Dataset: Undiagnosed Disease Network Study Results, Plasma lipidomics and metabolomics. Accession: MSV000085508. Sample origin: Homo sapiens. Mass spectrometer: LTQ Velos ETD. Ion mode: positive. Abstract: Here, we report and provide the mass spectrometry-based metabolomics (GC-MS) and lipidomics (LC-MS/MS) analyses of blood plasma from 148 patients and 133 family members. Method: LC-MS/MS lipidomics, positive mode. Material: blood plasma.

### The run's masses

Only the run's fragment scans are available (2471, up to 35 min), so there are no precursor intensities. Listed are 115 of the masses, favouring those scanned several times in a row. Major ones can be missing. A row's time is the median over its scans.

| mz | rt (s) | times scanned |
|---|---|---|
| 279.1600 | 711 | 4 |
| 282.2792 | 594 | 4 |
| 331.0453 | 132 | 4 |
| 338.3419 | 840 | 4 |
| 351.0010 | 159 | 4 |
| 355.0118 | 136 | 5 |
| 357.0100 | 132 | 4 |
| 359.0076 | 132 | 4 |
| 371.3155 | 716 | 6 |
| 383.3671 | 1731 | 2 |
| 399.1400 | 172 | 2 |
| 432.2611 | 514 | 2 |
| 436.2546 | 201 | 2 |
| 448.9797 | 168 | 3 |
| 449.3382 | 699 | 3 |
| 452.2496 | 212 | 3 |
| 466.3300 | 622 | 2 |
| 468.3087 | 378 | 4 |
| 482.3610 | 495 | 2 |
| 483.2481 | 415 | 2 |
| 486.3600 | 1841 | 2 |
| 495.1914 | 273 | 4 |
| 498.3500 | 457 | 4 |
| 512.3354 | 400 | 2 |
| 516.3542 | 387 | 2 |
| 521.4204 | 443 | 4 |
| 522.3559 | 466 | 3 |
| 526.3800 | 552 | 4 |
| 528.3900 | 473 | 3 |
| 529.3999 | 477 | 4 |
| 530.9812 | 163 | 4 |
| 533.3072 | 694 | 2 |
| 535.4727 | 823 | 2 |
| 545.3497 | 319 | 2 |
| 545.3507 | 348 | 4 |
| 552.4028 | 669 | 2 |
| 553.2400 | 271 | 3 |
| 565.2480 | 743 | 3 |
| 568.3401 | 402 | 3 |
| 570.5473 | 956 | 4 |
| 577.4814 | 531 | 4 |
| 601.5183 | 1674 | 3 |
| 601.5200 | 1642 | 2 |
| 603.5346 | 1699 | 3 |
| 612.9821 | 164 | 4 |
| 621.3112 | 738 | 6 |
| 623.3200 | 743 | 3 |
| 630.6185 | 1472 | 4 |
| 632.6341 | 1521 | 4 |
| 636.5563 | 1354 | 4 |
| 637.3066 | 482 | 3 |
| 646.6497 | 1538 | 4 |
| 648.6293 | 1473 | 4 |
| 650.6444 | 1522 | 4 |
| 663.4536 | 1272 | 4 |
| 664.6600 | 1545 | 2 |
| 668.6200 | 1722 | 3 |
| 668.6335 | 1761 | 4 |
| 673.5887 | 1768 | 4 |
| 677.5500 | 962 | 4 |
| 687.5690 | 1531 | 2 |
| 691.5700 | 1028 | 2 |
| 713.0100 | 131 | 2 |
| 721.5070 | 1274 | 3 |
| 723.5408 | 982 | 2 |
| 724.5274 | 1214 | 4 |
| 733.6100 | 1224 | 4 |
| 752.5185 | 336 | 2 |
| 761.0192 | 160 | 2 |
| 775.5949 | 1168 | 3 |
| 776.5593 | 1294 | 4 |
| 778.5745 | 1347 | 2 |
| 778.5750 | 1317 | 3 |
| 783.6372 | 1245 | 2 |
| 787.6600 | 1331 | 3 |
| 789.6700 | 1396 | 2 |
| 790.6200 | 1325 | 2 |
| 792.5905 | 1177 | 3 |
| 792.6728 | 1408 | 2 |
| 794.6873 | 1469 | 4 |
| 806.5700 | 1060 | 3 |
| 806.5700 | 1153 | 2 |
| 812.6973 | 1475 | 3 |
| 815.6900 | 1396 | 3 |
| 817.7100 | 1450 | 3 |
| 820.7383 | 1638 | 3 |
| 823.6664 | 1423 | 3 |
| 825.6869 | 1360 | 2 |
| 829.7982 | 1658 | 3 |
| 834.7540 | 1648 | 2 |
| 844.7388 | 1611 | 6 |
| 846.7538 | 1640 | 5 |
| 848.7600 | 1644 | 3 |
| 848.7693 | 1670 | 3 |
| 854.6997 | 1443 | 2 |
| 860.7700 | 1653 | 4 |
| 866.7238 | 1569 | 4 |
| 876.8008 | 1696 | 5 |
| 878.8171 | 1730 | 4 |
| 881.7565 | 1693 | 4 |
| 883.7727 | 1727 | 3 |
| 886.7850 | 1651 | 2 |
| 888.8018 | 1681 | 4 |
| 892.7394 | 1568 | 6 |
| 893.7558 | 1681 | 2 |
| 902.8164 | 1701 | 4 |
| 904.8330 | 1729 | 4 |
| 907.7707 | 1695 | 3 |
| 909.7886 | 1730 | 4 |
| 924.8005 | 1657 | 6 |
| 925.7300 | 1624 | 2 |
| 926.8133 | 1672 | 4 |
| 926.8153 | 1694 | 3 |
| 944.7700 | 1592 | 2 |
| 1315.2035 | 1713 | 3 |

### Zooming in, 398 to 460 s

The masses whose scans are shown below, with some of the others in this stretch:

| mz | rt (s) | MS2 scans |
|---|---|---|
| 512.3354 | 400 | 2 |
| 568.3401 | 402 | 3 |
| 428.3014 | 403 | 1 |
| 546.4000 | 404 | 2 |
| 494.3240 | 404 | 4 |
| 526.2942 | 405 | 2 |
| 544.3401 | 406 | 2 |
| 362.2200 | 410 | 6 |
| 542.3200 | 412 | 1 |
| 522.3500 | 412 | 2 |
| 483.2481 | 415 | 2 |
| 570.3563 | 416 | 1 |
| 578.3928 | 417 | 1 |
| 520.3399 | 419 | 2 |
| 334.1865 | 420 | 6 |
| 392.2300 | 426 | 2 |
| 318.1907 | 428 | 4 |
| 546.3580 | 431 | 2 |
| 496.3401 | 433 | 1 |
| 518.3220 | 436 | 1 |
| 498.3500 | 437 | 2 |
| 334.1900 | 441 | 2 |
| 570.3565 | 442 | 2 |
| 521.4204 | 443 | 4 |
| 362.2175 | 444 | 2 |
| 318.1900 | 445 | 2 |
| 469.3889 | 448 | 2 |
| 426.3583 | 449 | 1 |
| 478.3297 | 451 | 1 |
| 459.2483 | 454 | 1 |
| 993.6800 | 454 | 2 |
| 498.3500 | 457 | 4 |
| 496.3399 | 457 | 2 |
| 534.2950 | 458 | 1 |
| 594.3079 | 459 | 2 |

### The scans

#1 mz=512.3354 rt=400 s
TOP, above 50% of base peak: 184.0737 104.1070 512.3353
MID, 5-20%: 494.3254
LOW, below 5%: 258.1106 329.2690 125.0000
Tentatively the lipid LPC 16:0;O (C24H50NO8P, [M+H]+).
Peak formulas, by exact mass: 104.1070 = C5H14NO+; 184.0737 = C5H15NO4P+; 258.1106 = C8H21NO6P+; 494.3254 = C24H49NO7P+ (loss of H2O); 512.3353 = C24H51NO8P+ precursor

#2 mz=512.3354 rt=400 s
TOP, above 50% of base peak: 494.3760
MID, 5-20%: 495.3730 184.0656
Tentative composition C24H51NO8P+. A better scan would help confirm this. Some main peaks are unassigned, so the spectrum may be mixed.

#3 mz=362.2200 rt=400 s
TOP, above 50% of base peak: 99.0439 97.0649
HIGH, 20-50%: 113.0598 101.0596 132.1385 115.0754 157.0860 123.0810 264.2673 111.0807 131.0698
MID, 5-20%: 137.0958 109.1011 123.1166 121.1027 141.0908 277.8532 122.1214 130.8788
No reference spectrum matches. No formula scored well. Fragments with one fitting formula: 157.0860 C8H13O3+, 132.1385 C7H18NO+, 123.1166 C9H15+, 123.0810 C8H11O+, 115.0754 C6H11O2+, 113.0598 C6H9O2+, 111.0807 C7H11O+, 109.1011 C8H13+, 97.0649 C6H9O+.

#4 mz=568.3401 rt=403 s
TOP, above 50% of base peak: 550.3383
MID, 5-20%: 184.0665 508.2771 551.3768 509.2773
Ion formula C30H51NO7P+; adduct and structure open. A better scan would help confirm this. Some main peaks are unassigned, so the spectrum may be mixed.

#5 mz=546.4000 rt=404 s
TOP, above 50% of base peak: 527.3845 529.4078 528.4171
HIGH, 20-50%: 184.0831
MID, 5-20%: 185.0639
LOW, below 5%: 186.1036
Ion formula C29H56NO8+; adduct and structure open. A better scan would help confirm this. Some main peaks are unassigned, so the spectrum may be mixed.

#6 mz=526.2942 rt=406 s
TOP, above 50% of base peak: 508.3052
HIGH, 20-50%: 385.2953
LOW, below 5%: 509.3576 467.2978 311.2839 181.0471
Tentative composition C30H36N7O2+. A better scan would help confirm this.

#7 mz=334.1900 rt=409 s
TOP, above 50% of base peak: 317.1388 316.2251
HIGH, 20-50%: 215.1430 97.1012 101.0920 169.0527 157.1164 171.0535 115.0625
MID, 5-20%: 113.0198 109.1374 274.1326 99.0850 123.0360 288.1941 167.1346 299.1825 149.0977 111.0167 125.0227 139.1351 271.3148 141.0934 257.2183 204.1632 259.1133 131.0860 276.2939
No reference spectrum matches. No formula scored well. Fragments with one fitting formula: 131.0860 C10H11+, 97.1012 C7H13+.

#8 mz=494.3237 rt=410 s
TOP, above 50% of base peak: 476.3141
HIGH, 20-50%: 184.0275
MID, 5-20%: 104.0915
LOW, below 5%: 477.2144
Ion formula C24H49NO7P+; adduct and structure open. A better scan would help confirm this.
Peak formulas, by exact mass: 184.0275 = C8H9O3P+•; 476.3141 = C24H47NO6P+ (loss of H2O)

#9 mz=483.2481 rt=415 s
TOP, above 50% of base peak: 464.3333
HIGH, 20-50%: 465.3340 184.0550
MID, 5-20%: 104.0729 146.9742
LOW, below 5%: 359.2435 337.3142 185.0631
Tentative composition C23H41NaO7P+. Another ion of the same compound would help confirm this.

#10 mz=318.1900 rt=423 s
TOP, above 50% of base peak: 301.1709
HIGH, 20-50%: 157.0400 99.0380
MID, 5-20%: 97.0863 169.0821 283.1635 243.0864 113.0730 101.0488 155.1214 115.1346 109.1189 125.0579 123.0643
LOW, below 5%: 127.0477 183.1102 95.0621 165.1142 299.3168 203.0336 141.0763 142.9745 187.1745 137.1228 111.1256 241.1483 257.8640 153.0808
Tentative composition C15H28NO6+. A better scan would help confirm this. Some main peaks are unassigned, so the spectrum may be mixed.

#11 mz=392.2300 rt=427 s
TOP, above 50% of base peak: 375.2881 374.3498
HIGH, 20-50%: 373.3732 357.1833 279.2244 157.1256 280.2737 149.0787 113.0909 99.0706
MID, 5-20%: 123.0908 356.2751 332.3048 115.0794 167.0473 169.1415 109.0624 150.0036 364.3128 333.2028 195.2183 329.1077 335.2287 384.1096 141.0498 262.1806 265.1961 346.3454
Tentative composition C18H34NO8+. A better scan would help confirm this.

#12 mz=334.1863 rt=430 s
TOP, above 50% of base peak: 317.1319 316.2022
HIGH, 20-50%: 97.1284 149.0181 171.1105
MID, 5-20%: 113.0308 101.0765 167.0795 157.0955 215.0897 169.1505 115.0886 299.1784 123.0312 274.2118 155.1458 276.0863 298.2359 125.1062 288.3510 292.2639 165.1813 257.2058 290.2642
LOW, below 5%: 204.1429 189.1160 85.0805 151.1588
Tentative composition C15H28NO7+. A better scan would help confirm this.

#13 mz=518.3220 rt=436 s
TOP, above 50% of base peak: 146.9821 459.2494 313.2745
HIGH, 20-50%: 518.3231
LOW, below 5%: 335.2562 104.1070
Tentatively the lipid LPC 16:0 (C24H50NO7P, [M+Na]+).
Peak formulas, by exact mass: 146.9821 = C2H5NaO4P+; 313.2745 = C19H37O3+; 459.2494 = C21H41NaO7P+ (loss of C3H9N); 518.3231 = C24H50NNaO7P+ precursor

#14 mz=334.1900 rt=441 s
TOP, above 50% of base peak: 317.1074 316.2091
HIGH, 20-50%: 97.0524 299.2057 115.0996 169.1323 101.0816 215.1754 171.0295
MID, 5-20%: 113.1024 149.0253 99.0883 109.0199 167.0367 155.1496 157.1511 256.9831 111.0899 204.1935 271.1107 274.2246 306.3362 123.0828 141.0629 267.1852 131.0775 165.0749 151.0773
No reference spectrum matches. No formula scored well. Fragments with one fitting formula: 101.0816 C3H9N4+.

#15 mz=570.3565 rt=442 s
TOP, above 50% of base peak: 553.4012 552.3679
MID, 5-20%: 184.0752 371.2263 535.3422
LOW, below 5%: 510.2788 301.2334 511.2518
Ion formula C30H53NO7P+; adduct and structure open. A better scan would help confirm this. Some main peaks are unassigned, so the spectrum may be mixed.

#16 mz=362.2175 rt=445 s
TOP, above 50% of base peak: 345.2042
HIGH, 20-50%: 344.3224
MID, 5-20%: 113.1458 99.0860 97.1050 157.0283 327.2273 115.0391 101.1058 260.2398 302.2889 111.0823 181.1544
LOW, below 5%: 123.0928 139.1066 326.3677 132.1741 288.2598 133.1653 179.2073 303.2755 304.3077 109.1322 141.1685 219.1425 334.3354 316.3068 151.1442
Ion formula C17H32NO7+; adduct and structure open. A better scan would help confirm this.

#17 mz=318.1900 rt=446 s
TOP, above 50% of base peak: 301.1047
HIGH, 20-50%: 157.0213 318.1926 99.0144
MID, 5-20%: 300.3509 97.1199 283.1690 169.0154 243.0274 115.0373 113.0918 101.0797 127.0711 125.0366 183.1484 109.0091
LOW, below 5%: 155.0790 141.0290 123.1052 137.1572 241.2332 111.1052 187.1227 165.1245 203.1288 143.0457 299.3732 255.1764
Ion formula C15H28NO6+; adduct and structure open. A better scan would help confirm this. Some main peaks are unassigned, so the spectrum may be mixed.

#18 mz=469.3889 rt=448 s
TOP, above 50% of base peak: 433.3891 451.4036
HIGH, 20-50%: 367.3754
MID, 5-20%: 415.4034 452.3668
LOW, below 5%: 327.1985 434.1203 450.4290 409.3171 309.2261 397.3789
Tentative composition C28H53O5+. A better scan would help confirm this.

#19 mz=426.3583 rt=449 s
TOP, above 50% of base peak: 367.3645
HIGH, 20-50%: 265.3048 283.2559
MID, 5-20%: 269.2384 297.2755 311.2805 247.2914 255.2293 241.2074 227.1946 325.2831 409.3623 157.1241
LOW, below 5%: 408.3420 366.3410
Tentative composition C25H48NO4+. A better scan would help confirm this.

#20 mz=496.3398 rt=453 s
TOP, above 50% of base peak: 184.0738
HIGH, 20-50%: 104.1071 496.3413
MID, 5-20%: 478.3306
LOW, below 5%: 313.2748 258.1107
LPC 16:0, C24H50NO7P, [M+H]+; lysophosphatidylcholine by its class-specific fragments.
Peak formulas, by exact mass: 104.1071 = C5H14NO+; 184.0738 = C5H15NO4P+; 478.3306 = C24H49NO6P+ (loss of H2O); 496.3413 = C24H51NO7P+ precursor

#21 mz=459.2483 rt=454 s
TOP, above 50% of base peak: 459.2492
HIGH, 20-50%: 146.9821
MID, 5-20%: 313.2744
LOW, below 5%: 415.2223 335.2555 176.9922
Tentatively C=COP(=O)(O)OCC(O)COC(=O)CCCCCCCCCCCCCCC or a related isomer (C21H41O7P, [M+Na]+).
Ranked candidates for C21H41O7P [M+Na]+: 0.25 C=COP(=O)(O)OCC(O)COC(=O)CCCCCCCCCCCCCCC; 0.10 CCCCCCCCCCCCCCCC(=O)OCC(O)COP1(=O)OCCO1 (in silico); 0.65 something else
Peak formulas, by exact mass: 146.9821 = C2H5NaO4P+; 313.2744 = C19H37O3+ (loss of C2H4NaO4P); 415.2223 = C19H37NaO6P+ (loss of C2H4O); 459.2492 = C21H41NaO7P+ precursor

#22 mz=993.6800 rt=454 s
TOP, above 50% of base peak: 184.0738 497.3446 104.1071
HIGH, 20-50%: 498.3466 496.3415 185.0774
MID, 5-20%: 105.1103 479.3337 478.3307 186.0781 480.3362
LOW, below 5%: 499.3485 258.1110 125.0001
Tentative composition C48H101N2O14P2+. The selected precursor is its M+2 isotope peak.

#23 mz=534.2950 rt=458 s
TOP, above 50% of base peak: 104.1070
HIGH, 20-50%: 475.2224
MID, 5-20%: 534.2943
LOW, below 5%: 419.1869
Elutes with scan 20, and together they fit one molecule, C24H50NO7P, as [M+H]+ there and [M+K]+ here. Tentatively the lipid LPC 16:0 (C24H50NO7P, [M+K]+).
Peak formulas, by exact mass: 104.1070 = C5H14NO+; 475.2224 = C21H41KO7P+ (loss of C3H9N); 534.2943 = C24H50KNO7P+ precursor

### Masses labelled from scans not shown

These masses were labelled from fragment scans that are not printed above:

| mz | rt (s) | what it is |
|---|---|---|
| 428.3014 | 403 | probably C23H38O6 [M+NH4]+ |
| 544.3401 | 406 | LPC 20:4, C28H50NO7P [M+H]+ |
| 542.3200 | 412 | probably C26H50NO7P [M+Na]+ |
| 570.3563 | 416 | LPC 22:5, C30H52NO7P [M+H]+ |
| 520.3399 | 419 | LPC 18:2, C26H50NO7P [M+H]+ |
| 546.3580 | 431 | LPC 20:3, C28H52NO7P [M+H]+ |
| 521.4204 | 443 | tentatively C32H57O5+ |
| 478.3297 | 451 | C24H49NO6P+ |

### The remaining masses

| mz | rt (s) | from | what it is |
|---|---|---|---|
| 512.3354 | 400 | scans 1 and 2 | tentatively LPC 16:0;O, C24H50NO8P [M+H]+ |
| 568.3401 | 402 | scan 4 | probably C30H51NO7P+ (the spectrum may be mixed) |
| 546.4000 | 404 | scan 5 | probably C29H56NO8+ (the spectrum may be mixed) |
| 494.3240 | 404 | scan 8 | probably C24H49NO7P+ |
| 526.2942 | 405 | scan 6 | tentatively C30H36N7O2+ |
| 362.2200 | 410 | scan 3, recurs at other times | unlabelled (perhaps background, or a peak's tail) |
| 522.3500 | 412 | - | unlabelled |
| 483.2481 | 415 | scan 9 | tentatively C23H41NaO7P+ |
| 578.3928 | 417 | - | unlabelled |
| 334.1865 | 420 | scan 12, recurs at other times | tentatively C15H28NO7+ (perhaps background, or a peak's tail) |
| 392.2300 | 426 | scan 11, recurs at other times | tentatively C18H34NO8+ (perhaps background, or a peak's tail) |
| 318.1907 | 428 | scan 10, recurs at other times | tentatively C15H28NO6+ (the spectrum may be mixed) (perhaps background, or a peak's tail) |
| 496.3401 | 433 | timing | probably [M+H]+ of the molecule that gives 518.3220 (tentatively LPC 16:0) |
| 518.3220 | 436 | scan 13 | tentatively LPC 16:0, C24H50NO7P [M+Na]+ |
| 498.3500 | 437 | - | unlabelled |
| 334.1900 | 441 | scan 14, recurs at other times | unlabelled (perhaps background, or a peak's tail) |
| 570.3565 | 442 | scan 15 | probably C30H53NO7P+ (the spectrum may be mixed) |
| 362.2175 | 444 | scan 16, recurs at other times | probably C17H32NO7+ (perhaps background, or a peak's tail) |
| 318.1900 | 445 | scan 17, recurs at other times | probably C15H28NO6+ (the spectrum may be mixed) (perhaps background, or a peak's tail) |
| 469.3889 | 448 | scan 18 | tentatively C28H53O5+ |
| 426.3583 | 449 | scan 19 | tentatively C25H48NO4+ |
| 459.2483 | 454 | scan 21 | tentatively C=COP(=O)(O)OCC(O)COC(=O)CCCCCCCCCCCCCCC or an isomer, C21H41O7P [M+Na]+ |
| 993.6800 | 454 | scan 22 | perhaps an isotope peak of C48H101N2O14P2+ |
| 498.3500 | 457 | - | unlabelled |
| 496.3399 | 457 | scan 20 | LPC 16:0, C24H50NO7P [M+H]+ |
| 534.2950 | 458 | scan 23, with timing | probably [M+K]+ of the molecule that gives 496.3399 (LPC 16:0) |
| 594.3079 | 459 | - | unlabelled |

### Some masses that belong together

- At 436 s, 2 masses probably come from one molecule, tentatively LPC 16:0 (C24H50NO7P): 518.3220 [M+Na]+ and 496.3401 [M+H]+.
- At 457 s, 2 masses probably come from one molecule, LPC 16:0 (C24H50NO7P): 496.3399 [M+H]+ and 534.2950 [M+K]+.